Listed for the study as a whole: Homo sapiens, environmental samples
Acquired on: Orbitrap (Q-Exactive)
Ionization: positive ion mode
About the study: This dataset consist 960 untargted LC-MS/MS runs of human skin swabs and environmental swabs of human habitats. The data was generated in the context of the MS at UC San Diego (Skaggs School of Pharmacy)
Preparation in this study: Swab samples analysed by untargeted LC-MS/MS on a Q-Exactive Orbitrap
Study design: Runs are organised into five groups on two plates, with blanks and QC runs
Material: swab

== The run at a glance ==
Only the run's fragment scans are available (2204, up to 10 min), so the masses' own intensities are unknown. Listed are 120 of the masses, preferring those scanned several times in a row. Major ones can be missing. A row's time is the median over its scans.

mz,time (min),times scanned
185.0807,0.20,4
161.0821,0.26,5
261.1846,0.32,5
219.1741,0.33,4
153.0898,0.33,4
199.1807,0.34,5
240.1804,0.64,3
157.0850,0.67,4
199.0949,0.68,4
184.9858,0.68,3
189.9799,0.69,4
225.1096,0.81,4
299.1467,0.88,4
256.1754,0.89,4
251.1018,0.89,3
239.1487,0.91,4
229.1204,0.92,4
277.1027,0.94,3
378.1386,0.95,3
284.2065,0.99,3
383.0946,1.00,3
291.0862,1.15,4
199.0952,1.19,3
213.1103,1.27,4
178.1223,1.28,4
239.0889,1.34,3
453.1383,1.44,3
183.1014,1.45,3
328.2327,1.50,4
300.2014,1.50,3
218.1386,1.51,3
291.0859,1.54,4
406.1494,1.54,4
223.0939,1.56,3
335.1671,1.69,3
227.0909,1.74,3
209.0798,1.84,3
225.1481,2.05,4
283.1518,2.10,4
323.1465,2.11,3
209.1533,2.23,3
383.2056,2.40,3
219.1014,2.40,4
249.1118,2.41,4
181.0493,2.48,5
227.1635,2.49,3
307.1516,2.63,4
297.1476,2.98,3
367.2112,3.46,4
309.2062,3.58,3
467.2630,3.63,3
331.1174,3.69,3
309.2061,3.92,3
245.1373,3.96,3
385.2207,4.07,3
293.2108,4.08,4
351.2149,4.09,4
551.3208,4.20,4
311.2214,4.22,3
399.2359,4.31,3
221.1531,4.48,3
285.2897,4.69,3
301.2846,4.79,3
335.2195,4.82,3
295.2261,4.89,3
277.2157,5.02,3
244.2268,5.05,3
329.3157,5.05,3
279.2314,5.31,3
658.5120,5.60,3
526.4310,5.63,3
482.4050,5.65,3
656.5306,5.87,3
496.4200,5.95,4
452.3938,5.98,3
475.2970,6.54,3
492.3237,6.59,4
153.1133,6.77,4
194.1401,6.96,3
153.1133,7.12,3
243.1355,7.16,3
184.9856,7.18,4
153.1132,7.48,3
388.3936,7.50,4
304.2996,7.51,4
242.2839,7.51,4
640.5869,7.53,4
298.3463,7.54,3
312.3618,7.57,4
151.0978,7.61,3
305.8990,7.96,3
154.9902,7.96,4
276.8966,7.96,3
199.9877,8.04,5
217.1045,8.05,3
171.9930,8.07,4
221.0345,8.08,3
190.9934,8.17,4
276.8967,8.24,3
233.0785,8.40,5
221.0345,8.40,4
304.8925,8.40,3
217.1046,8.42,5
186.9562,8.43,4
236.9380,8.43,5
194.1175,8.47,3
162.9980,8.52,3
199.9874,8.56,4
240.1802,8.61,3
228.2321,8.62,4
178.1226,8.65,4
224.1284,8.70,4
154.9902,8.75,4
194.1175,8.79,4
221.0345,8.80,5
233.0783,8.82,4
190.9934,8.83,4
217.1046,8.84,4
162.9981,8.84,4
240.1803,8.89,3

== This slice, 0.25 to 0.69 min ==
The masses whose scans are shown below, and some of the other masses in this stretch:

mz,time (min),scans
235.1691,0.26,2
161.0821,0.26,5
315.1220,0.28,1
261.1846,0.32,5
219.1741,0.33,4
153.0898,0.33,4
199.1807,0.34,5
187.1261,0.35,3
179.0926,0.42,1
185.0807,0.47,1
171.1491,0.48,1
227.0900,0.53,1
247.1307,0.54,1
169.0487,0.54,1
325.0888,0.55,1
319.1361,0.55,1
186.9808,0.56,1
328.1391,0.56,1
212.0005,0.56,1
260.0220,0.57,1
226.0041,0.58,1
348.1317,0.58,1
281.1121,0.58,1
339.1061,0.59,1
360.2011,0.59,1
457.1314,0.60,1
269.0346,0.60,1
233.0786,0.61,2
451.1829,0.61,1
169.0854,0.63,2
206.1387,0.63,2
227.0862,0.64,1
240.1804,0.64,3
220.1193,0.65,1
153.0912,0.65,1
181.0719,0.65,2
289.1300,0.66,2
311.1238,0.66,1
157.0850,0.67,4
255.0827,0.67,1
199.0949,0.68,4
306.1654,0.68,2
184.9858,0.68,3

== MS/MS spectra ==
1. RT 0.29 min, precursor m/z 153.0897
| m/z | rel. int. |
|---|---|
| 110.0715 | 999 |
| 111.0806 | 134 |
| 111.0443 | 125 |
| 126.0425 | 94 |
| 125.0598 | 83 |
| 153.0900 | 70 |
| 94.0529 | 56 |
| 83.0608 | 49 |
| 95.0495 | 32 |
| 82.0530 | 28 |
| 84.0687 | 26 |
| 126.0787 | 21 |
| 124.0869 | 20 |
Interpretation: Likely formula C9H12O2 ([M+H]+, ion C9H13O2+).

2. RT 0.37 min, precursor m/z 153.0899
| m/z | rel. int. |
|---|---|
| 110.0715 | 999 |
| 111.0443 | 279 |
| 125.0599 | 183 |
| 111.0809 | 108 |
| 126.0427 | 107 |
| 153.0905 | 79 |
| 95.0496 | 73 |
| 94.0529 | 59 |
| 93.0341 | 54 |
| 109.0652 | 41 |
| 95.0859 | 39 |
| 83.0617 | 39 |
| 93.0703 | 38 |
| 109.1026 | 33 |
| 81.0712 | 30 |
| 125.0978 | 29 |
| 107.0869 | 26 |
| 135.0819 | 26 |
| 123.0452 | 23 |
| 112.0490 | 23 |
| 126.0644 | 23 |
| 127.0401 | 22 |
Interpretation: Likely formula C9H12O2 ([M+H]+, ion C9H13O2+).

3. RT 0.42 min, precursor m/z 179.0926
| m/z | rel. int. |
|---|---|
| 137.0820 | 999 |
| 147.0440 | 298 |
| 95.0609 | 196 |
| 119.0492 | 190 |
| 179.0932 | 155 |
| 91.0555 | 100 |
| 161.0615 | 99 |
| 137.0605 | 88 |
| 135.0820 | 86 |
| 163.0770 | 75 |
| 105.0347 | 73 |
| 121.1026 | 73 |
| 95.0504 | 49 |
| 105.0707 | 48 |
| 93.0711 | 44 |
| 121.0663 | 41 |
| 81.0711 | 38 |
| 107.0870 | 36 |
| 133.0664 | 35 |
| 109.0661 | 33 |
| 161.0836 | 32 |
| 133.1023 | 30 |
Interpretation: Ion formula probably C8H11N4O+. This scan alone may not settle the call.
Fragment ions: 179.0932: C8H11N4O+ (precursor); 137.0820: C6H9N4+ (loss of C2H2O); 95.0609: C5H7N2+ (loss of C3H4N2O)

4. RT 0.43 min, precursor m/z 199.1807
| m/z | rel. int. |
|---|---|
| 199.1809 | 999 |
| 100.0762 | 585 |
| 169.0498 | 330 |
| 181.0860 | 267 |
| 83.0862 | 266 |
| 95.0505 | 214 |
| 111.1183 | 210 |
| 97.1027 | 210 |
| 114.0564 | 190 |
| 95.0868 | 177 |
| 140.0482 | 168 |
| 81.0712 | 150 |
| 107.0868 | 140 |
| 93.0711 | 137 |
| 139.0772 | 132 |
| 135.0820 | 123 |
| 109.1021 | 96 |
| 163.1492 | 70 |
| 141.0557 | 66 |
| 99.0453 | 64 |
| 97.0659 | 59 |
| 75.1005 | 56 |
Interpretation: Ion formula probably C11H23N2O+. The call may need more than this one scan.

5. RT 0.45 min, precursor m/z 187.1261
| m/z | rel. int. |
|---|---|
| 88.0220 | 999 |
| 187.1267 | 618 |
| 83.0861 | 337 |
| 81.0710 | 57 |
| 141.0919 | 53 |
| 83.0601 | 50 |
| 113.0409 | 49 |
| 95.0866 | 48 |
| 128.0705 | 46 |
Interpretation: Tentatively 3-cyclohexyl-1,1-dimethylthiourea, CN(C)C(=S)NC1CCCCC1 (C9H18N2S, [M+H]+).
Ranked candidates for C9H18N2S [M+H]+: 3-cyclohexyl-1,1-dimethylthiourea, CN(C)C(=S)NC1CCCCC1, p=0.65; not listed, p=0.35
Fragment ions: 187.1267: C9H19N2S+ (precursor); 95.0866: C7H11+ (loss of C2H8N2S); 88.0220: C3H6NS+ (loss of C6H13N); 83.0861: C6H11+; 83.0601: C4H7N2+

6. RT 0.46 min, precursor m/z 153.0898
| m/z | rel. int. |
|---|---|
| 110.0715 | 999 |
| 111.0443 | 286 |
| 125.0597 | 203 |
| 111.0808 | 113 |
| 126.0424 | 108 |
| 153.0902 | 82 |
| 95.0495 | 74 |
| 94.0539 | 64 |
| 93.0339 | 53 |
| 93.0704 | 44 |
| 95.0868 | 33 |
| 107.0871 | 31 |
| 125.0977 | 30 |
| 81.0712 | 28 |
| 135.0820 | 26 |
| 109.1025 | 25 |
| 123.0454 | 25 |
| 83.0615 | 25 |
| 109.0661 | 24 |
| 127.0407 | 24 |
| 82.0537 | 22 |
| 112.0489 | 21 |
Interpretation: Likely formula C9H12O2 ([M+H]+, ion C9H13O2+).

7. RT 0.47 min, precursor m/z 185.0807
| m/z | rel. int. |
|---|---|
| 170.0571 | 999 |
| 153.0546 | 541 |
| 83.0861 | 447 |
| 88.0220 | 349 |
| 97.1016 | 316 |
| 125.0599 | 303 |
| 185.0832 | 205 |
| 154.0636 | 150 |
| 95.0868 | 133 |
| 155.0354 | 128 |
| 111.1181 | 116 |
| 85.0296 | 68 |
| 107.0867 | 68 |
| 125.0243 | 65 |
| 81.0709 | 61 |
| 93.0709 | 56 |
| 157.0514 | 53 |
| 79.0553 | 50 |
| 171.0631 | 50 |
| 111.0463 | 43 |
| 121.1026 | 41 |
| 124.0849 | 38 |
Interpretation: Likely formula C9H12O4 ([M+H]+, ion C9H13O4+).
Fragment ions: 185.0832: C9H13O4+ (precursor); 170.0571: C8H10O4+•; 154.0636: C8H10O3+•; 153.0546: C8H9O3+ (loss of CH4O); 125.0599: C7H9O2+ (loss of C2H4O2); 125.0243: C6H5O3+ (loss of C3H8O); 97.1016: C7H13+ (loss of C2O4); 93.0709: C7H9+ (loss of C2H4O4); 83.0861: C6H11+; 81.0709: C6H9+; 79.0553: C6H7+

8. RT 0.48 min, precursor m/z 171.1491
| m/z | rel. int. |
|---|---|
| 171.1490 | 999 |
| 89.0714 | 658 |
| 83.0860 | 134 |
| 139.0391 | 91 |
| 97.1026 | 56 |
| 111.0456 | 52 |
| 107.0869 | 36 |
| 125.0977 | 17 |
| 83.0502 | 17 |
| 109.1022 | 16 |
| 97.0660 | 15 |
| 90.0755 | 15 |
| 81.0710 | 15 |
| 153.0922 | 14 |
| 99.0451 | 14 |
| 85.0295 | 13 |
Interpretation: Likely formula C9H18N2O ([M+H]+, ion C9H19N2O+).
Ranked candidates for C9H18N2O [M+H]+: 3-Cyclohexyl-1,1-dimethylurea, CN(C)C(=O)NC1CCCCC1, p=0.25; 1-Cyclohexyl-3-ethylurea, CCNC(=O)NC1CCCCC1, p=0.05; not listed, p=0.70
Fragment ions: 171.1490: C9H19N2O+ (precursor); 89.0714: C3H9N2O+ (loss of C6H10); 83.0860: C6H11+ (loss of C3H8N2O)

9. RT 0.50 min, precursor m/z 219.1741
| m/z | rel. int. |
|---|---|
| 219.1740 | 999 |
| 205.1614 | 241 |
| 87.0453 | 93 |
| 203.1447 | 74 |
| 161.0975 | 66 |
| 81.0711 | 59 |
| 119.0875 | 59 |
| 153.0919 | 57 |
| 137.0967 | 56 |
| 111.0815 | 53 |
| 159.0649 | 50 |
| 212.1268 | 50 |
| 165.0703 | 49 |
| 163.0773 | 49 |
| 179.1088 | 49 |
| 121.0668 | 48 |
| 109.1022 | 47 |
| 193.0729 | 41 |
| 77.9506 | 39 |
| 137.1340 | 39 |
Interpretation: Ion formula probably C15H23O+. This scan alone may not settle the call.

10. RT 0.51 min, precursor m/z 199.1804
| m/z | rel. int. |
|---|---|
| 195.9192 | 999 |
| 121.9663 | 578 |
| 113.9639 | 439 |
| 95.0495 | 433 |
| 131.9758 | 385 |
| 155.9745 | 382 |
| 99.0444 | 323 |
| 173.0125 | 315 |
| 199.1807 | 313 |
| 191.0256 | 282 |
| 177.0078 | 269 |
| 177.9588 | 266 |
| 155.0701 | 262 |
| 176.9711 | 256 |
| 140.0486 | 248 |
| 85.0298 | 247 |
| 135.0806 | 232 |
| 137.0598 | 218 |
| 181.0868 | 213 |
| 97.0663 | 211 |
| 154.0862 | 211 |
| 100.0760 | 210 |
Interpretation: Ion formula probably C11H23N2O+. Another ion of the same compound would help confirm this. Much of the strong signal is not assigned to this ion.

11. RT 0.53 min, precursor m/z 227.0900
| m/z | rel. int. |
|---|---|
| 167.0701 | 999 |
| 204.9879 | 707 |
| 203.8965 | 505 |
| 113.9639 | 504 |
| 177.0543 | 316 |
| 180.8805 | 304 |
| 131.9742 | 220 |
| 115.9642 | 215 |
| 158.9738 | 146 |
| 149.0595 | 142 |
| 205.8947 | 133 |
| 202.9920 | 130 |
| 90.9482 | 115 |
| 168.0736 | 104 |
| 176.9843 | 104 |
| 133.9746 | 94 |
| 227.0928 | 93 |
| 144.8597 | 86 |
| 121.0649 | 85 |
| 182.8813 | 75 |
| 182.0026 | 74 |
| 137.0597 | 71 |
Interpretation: Composition C11H15O5+; not identified further. This scan alone may not settle the call. Much of the strong signal is not assigned to this ion.

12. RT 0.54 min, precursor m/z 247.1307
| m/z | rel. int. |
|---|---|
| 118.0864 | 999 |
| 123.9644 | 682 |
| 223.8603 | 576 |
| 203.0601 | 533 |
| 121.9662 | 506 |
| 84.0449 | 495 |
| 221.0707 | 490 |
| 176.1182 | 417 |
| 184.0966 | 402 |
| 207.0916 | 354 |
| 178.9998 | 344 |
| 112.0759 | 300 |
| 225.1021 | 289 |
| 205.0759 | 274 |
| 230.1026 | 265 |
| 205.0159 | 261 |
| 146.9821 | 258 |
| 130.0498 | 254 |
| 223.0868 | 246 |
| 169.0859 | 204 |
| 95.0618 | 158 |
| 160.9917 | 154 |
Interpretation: Low-mass fragments fit 130.0498 C5H8NO3+, 118.0864 C5H12NO2+, 112.0759 C6H10NO+, 84.0449 C4H6NO+. Commonly read as 84.0449 (glutamate or glutamine fragment), though other structures fit.

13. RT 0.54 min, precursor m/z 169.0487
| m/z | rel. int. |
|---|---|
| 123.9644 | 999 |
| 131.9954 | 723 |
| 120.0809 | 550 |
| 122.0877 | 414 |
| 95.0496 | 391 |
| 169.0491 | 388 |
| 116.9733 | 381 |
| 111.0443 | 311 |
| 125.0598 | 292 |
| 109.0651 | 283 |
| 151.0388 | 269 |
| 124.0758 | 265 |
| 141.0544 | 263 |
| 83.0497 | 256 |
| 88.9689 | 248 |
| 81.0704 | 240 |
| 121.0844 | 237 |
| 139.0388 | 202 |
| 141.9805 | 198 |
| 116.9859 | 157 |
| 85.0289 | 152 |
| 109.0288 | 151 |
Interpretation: Losses from the precursor: H2O to 151.0388, CO to 141.0544, CO2 to 125.0598, C2H2O3 to 95.0496. Low-mass fragments fit 125.0598 C7H9O2+, 111.0443 C6H7O2+, 109.0651 C7H9O+, 109.0288 C6H5O2+, 95.0496 C6H7O+, 85.0289 C4H5O2+, 83.0497 C5H7O+, 81.0704 C6H9+.

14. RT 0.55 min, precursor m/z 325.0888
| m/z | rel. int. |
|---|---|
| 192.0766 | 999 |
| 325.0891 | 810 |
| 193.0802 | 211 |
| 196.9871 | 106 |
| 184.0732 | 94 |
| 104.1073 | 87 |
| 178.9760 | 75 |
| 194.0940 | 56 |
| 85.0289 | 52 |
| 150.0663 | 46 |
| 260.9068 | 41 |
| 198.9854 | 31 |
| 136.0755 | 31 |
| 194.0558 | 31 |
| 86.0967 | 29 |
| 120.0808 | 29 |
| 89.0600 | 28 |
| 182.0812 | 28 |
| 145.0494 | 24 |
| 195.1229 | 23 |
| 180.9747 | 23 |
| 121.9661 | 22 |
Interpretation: Ion formula probably C13H18NaO8+.
Fragment ions: 325.0891: C13H18NaO8+ (precursor); 85.0289: C4H5O2+

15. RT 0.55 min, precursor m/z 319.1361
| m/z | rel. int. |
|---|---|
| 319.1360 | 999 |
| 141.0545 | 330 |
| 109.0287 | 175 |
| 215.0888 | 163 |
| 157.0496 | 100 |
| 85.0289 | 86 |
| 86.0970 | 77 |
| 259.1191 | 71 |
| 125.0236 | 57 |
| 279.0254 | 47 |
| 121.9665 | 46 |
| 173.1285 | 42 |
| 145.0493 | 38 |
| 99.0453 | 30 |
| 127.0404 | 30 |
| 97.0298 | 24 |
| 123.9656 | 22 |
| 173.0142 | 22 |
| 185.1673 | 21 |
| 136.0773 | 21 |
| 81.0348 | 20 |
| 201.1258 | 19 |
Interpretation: Low-mass fragments fit 141.0545 C7H9O3+, 125.0236 C6H5O3+, 109.0287 C6H5O2+, 86.0970 C5H12N+, 85.0289 C4H5O2+. Commonly read as 86.0970 (leucine or isoleucine immonium), though other structures fit.

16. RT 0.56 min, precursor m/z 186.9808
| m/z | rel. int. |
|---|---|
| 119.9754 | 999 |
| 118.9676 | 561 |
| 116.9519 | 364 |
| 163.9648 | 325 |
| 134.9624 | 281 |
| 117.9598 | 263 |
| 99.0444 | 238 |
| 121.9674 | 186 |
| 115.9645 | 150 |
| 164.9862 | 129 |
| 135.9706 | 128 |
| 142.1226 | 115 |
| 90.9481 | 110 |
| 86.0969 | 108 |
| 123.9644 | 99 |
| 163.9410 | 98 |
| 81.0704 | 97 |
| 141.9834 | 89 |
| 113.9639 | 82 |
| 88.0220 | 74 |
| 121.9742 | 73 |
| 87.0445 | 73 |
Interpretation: Reads as inorganic or metal-containing ion.

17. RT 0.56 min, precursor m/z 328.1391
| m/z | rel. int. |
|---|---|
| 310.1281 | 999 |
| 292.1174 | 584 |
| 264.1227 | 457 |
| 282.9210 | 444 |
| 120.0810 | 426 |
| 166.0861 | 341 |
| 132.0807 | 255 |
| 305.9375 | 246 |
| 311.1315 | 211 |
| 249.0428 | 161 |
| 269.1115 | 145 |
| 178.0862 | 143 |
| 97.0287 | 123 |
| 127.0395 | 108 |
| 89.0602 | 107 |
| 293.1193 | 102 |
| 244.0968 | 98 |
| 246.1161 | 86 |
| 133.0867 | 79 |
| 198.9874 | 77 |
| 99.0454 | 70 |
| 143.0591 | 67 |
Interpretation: Likely formula C15H21NO7 ([M+H]+, ion C15H22NO7+).
Ranked candidates for C15H21NO7 [M+H]+: O=CC(NC(Cc1ccccc1)C(=O)O)C(O)C(O)C(O)CO, p=0.10; not listed, p=0.90
Fragment ions: 310.1281: C15H20NO6+ (loss of H2O); 292.1174: C15H18NO5+ (loss of 2 H2O); 264.1227: C14H18NO4+ (loss of CH2O2 + H2O); 244.0968: C14H14NO3+; 178.0862: C10H12NO2+; 166.0861: C9H12NO2+; 132.0807: C9H10N+; 127.0395: C6H7O3+; 120.0810: C8H10N+; 97.0287: C5H5O2+; 89.0602: C4H9O2+

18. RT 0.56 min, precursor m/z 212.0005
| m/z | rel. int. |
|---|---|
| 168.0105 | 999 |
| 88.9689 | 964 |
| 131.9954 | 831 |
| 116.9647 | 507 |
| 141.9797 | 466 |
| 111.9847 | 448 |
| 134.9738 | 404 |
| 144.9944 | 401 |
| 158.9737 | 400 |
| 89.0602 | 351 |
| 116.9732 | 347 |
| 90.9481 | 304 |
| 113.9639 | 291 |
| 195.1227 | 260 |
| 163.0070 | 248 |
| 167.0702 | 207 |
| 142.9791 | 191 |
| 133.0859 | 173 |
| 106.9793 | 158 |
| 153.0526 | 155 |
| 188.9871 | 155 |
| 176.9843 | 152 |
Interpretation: Likely iron adduct ion: FeC7H10NO3+.

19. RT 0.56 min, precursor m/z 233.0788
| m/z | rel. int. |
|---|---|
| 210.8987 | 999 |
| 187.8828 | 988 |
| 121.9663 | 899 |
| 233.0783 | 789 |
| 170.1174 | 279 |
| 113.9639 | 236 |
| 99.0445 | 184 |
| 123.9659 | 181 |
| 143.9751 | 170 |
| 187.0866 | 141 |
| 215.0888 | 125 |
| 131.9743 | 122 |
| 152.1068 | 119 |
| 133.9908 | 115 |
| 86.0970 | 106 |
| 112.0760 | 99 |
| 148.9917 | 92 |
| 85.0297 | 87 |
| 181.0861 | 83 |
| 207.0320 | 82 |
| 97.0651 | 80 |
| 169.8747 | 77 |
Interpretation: Low-mass fragments fit 112.0760 C6H10NO+, 99.0445 C5H7O2+, 97.0651 C6H9O+, 86.0970 C5H12N+.

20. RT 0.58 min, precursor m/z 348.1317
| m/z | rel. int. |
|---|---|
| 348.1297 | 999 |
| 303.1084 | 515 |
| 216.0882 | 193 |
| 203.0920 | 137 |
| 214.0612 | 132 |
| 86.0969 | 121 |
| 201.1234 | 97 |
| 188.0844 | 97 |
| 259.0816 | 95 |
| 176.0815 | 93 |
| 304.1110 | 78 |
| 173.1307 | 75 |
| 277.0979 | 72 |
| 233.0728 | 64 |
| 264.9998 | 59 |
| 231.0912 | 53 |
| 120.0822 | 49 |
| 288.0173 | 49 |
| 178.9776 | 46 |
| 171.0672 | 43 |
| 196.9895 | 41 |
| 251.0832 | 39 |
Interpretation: [M+H]+ of C15H17N5O5; probably Kinetin Riboside, OCC1OC(n2cnc3c(NCc4ccco4)ncnc32)C(O)C1O or a near isomer.
Ranked candidates for C15H17N5O5 [M+H]+: Kinetin Riboside, OCC1OC(n2cnc3c(NCc4ccco4)ncnc32)C(O)C1O, p=0.46; CC#Cc1nc(N)c2c(C(N)=O)cn(C3OC(CO)C(O)C3O)c2n1, p=0.06; not listed, p=0.48
Fragment ions: 348.1297: C15H18N5O5+ (precursor); 303.1084: C14H15N4O4+ (loss of CH3NO); 216.0882: C10H10N5O+; 214.0612: C11H8N3O2+; 188.0844: C12H12O2+•; 176.0815: C9H10N3O+; 171.0672: C9H7N4+; 86.0969: C5H12N+

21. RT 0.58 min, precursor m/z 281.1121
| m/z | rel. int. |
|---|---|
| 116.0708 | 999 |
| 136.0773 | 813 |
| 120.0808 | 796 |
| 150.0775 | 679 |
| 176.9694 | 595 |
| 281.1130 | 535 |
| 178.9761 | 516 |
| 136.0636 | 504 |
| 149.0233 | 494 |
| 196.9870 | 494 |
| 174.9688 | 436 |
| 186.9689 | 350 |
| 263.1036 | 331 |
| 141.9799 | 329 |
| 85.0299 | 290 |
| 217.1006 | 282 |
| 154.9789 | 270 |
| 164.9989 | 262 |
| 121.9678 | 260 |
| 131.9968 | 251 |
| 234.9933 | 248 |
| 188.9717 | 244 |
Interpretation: Low-mass fragments fit 150.0775 C6H8N5+, 120.0808 C8H10N+, 116.0708 C5H10NO2+. Commonly read as 120.0808 (phenylalanine immonium), though other structures fit.

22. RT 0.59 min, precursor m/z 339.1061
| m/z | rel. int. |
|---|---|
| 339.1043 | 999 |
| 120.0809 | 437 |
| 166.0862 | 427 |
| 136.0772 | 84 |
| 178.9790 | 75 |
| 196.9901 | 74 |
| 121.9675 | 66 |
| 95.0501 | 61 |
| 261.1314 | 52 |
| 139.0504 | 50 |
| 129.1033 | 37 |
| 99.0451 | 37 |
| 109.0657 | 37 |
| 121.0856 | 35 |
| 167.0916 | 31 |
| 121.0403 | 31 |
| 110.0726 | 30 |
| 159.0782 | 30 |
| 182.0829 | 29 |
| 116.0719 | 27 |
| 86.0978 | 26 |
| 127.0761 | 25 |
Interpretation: Low-mass fragments fit 139.0504 C6H7N2O2+, 127.0761 C7H11O2+, 120.0809 C8H10N+. Commonly read as 120.0809 (phenylalanine immonium), though other structures fit.

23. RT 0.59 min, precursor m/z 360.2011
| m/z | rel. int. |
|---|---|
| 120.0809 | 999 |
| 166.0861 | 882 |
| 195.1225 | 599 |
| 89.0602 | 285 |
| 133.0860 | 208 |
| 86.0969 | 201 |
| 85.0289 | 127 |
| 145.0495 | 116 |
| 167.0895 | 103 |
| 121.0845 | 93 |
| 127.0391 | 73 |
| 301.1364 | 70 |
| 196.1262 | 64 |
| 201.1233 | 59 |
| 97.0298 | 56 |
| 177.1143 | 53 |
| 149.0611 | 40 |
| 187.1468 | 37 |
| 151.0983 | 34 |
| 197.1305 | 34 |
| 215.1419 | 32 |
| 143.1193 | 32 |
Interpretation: Ion formula probably C17H30NO7+. This scan alone may not settle the call.
Fragment ions: 195.1225: C8H19O5+; 166.0861: C9H12NO2+; 145.0495: C6H9O4+; 133.0860: C6H13O3+; 127.0391: C6H7O3+; 89.0602: C4H9O2+; 85.0289: C4H5O2+

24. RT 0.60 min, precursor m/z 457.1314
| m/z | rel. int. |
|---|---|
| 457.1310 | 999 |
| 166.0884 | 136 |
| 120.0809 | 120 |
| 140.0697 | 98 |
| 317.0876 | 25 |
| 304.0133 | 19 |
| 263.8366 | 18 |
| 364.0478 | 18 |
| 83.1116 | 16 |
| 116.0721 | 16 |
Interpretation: Low-mass fragments fit 120.0809 C8H10N+. Commonly read as 120.0809 (phenylalanine immonium), though other structures fit. Formula candidates: C23H20F3N4OS+, score 0.20.

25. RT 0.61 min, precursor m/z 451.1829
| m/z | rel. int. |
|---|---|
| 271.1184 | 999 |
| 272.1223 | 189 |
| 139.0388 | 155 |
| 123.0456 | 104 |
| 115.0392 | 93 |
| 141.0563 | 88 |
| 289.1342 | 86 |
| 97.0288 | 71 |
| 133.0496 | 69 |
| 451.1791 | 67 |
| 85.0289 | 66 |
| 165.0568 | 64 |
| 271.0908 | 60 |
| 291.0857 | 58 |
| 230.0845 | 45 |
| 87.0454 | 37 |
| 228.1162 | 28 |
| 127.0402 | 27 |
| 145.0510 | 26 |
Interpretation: Low-mass fragments fit 115.0392 C5H7O3+, 97.0288 C5H5O2+, 85.0289 C4H5O2+.

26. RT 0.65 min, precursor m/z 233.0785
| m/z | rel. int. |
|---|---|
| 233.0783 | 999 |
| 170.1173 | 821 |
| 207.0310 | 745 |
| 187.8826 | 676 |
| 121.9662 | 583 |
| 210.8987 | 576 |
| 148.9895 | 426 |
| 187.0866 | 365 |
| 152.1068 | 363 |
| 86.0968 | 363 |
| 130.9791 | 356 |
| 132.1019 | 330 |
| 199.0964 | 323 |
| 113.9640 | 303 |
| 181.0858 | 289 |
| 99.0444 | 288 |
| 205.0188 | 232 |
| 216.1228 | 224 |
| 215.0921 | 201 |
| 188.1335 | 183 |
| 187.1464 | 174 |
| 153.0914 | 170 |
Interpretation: Low-mass fragments fit 99.0444 C5H7O2+, 86.0968 C5H12N+. Commonly read as 86.0968 (leucine or isoleucine immonium), though other structures fit.

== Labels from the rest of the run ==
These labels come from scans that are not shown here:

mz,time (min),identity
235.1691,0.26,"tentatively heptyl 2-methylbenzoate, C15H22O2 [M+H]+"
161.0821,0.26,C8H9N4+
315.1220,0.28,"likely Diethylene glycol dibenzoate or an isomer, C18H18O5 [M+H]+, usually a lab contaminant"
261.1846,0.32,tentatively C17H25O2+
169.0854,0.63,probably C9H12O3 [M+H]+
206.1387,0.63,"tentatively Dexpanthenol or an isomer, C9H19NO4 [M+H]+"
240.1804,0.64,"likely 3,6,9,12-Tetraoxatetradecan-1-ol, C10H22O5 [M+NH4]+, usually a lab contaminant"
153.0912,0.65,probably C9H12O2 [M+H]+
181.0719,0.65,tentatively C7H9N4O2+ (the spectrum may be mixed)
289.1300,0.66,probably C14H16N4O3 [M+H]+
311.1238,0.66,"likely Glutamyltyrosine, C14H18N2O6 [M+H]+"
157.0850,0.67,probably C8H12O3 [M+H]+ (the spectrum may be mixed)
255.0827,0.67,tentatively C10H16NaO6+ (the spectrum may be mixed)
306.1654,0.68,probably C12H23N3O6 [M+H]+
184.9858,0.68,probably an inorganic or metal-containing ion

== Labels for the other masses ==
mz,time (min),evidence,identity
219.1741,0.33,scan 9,tentatively C15H23O+
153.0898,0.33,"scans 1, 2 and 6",probably C9H12O2 [M+H]+
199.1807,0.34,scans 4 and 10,tentatively C11H23N2O+
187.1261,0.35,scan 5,"tentatively 3-cyclohexyl-1,1-dimethylthiourea, C9H18N2S [M+H]+"
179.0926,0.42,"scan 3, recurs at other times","tentatively C8H11N4O+ (perhaps background, or a peak's tail)"
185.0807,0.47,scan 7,probably C9H12O4 [M+H]+
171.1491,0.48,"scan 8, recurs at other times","probably C9H18N2O [M+H]+ (perhaps background, or a peak's tail)"
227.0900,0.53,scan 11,probably C11H15O5+ (the spectrum may be mixed)
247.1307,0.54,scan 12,unknown
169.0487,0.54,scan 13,unknown
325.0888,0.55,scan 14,tentatively C13H18NaO8+
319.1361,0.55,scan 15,unknown
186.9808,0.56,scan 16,probably an inorganic or metal-containing ion
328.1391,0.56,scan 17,probably C15H21NO7 [M+H]+
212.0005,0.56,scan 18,probably an iron adduct ion
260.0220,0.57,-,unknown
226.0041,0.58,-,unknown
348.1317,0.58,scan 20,"likely Kinetin Riboside or an isomer, C15H17N5O5 [M+H]+"
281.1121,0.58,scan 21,unknown
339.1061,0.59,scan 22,unknown
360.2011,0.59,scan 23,tentatively C17H30NO7+
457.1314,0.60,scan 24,unknown
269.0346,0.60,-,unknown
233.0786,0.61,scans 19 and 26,unknown
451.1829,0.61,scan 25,unknown
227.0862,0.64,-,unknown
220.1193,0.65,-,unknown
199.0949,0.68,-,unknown